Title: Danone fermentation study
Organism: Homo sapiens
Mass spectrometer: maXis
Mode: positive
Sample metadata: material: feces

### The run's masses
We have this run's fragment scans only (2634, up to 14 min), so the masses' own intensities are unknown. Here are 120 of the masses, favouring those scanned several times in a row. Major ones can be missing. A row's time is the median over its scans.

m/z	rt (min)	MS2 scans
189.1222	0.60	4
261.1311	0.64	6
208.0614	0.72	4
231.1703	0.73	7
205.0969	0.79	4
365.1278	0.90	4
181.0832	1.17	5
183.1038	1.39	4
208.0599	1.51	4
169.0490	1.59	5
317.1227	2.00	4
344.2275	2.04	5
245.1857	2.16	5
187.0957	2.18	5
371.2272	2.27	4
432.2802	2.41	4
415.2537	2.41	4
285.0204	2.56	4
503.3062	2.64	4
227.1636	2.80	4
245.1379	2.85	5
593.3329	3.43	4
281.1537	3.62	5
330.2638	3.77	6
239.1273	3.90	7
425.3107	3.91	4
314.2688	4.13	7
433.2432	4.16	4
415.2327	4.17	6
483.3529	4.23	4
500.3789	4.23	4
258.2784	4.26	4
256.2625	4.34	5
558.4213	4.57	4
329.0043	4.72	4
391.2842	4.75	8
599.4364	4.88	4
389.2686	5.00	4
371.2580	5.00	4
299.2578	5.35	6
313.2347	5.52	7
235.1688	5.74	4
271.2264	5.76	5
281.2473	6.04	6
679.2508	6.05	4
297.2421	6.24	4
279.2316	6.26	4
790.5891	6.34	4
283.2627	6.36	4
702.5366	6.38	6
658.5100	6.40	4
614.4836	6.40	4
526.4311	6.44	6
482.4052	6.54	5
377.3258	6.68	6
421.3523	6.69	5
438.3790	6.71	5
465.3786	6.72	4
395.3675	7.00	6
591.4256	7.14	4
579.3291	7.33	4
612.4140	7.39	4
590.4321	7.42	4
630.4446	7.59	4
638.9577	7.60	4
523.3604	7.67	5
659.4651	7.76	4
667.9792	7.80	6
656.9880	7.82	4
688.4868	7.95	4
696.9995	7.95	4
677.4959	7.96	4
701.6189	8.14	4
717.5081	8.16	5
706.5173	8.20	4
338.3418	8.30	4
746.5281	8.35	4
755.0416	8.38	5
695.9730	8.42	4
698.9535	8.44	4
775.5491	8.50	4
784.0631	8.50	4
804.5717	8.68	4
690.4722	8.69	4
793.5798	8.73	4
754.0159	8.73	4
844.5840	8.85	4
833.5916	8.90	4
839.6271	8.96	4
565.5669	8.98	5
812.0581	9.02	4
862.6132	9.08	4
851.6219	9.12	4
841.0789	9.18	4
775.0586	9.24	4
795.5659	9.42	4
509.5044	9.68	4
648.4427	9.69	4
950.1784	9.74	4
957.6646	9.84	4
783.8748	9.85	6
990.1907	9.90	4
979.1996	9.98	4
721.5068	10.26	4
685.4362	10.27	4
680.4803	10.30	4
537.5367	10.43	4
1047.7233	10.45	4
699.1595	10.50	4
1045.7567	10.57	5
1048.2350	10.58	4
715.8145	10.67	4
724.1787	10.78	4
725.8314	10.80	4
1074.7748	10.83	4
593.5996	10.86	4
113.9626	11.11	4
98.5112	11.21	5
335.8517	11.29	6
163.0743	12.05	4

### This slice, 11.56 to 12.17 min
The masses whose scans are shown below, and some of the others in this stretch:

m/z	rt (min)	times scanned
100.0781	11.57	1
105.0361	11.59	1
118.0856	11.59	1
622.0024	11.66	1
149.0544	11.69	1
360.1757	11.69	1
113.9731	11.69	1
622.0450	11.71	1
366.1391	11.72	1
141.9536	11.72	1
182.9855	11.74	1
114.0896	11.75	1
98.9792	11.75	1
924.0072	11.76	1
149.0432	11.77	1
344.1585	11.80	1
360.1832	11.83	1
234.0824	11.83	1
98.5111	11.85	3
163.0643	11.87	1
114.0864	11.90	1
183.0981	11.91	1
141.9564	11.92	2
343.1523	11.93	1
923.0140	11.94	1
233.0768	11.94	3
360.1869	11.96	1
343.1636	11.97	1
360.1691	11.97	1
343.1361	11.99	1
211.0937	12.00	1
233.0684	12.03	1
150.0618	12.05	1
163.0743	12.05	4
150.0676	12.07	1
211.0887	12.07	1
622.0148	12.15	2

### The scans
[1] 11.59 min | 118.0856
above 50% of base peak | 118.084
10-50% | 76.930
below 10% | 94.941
Ion formula probably C5H12NO2+. A better scan would help confirm this.

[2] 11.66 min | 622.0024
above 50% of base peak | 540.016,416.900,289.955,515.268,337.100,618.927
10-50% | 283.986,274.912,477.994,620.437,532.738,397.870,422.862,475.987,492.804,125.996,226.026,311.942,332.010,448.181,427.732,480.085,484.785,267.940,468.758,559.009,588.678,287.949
Reads as inorganic or metal-containing ion. (p = 0.65)

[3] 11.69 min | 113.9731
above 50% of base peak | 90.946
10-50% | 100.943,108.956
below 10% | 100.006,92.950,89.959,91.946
Reads as inorganic or metal-containing ion. (p = 0.80)

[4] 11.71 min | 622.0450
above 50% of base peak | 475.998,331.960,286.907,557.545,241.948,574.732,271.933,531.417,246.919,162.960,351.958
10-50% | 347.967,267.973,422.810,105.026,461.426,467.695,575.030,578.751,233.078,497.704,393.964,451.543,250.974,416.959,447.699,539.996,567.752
Reads as inorganic or metal-containing ion. (p = 0.65)

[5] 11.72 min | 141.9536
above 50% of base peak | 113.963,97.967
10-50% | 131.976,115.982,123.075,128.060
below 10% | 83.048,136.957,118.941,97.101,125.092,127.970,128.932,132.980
Reads as inorganic or metal-containing ion. (p = 0.80)

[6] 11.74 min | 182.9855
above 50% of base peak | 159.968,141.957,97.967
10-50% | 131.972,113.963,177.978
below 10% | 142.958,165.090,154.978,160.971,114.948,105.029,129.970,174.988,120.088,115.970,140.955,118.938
Reads as inorganic or metal-containing ion. (p = 0.80)

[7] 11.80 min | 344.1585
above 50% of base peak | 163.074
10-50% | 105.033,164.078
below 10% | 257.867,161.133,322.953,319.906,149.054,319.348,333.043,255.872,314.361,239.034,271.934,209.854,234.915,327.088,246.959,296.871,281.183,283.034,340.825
[M+H]+ of C20H22O5; a weak lead is Di(propylene glycol) dibenzoate, CC(COCC(C)OC(=O)c1ccccc1)OC(=O)c1ccccc1 or something close to it. The selected precursor is its M+1 isotope peak. (p = 0.55)

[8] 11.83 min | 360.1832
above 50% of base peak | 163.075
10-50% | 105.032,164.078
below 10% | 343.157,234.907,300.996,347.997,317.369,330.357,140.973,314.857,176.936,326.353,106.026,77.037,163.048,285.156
Ranked ion formulas (unconfirmed): C17H30NO5S+, score 0.36.

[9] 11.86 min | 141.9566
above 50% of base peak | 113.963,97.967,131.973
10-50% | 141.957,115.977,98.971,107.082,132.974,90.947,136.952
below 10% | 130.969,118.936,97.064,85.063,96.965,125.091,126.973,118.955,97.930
Reads as inorganic or metal-containing ion. (p = 0.80)

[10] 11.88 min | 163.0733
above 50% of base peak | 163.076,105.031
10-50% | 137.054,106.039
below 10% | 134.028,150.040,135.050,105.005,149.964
No annotation.

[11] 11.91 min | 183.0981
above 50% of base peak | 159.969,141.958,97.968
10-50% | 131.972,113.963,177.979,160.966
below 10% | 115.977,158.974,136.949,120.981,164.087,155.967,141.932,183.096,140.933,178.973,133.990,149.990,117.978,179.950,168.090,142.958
Reads as inorganic or metal-containing ion. (p = 0.80)

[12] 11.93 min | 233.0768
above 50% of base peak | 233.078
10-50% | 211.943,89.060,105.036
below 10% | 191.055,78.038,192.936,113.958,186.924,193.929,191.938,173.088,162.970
Ion formula probably C11H14NaO4+. A better scan would help confirm this.

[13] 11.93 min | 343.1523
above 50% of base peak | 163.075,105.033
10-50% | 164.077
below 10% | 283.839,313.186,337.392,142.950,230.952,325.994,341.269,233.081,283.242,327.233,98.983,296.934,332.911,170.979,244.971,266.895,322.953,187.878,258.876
[M+H]+ of C20H22O5; probably Di(propylene glycol) dibenzoate, CC(COCC(C)OC(=O)c1ccccc1)OC(=O)c1ccccc1 or a near isomer. (p = 0.79). Likely class: Benzene and substituted derivatives. A better scan would help confirm this.
Ranked candidates for C20H22O5 [M+H]+: Di(propylene glycol) dibenzoate, CC(COCC(C)OC(=O)c1ccccc1)OC(=O)c1ccccc1 (0.39) | 2-(2-benzoyloxypropoxy)propyl benzoate, CC(COC(=O)c1ccccc1)OCC(C)OC(=O)c1ccccc1 (0.09) | 3-(3-benzoyloxypropoxy)propyl benzoate, O=C(OCCCOCCCOC(=O)c1ccccc1)c1ccccc1 (0.08) | 2-(1-benzoyloxypropan-2-yloxy)propyl benzoate, CC(COC(=O)c1ccccc1)OC(C)COC(=O)c1ccccc1 (0.07) | none of these (0.37)
Peaks: 105.033: C7H5O+ | 163.075: C10H11O2+

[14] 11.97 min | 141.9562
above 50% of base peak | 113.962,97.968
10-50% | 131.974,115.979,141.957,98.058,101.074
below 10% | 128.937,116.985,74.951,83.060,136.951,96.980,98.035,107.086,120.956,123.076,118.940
Reads as inorganic or metal-containing ion. (p = 0.80)

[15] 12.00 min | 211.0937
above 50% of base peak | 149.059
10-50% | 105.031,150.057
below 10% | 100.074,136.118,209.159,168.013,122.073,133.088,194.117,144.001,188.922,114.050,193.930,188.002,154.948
Ion formula probably C9H16NaO4+. A better scan would help confirm this.

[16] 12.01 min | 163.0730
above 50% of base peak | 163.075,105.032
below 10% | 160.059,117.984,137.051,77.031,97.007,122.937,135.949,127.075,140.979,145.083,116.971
No annotation.

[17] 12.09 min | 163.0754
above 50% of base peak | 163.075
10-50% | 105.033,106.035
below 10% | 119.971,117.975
C10H11O2+; most likely C10H10O2 as [M+H]+. No structure assigned. (p = 0.87).
Ranked candidates for C10H10O2 [M+H]+: Allyl benzoate, C=CCOC(=O)c1ccccc1 (0.34) | Benzoylacetone, CC(=O)CC(=O)c1ccccc1 (0.12) | 1-(7-methoxycyclohepta-1,3,4,6-tetraen-1-yl)ethanone, COC1=CC=C=CC=C1C(C)=O (0.06) | none of these (0.48)
Peaks: 105.033: C7H5O+ (C3H6O lost) | 163.075: C10H11O2+ (precursor)

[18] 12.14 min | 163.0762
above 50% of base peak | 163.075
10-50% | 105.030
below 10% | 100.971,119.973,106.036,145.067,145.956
Composition C10H11O2+; not identified further. A better scan would help confirm this.

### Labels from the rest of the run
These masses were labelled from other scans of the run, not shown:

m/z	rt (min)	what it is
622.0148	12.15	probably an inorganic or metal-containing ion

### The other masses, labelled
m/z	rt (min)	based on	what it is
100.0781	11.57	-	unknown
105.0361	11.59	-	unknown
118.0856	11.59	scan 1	tentatively C5H12NO2+
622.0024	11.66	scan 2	probably an inorganic or metal-containing ion
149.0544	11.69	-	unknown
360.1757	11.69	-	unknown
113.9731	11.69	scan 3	probably an inorganic or metal-containing ion
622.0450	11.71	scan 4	probably an inorganic or metal-containing ion
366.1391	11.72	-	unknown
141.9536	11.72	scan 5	probably an inorganic or metal-containing ion
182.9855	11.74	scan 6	probably an inorganic or metal-containing ion
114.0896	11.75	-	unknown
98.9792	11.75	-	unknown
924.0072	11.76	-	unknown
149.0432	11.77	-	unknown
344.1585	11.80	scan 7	perhaps an isotope peak of C20H23O5+
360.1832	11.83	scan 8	unknown
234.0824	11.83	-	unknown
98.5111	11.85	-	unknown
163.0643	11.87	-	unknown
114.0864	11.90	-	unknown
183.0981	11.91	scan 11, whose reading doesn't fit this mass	unknown
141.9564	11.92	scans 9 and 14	probably an inorganic or metal-containing ion
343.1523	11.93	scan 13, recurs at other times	likely Di(propylene glycol) dibenzoate or an isomer, C20H22O5 [M+H]+, usually a lab contaminant (perhaps background, or a peak's tail)
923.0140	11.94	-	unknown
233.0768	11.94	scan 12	tentatively C11H14NaO4+
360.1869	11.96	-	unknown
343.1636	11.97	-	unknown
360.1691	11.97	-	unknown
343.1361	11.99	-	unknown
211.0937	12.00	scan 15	tentatively C9H16NaO4+
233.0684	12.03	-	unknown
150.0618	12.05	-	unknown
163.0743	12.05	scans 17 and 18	probably C10H10O2 [M+H]+
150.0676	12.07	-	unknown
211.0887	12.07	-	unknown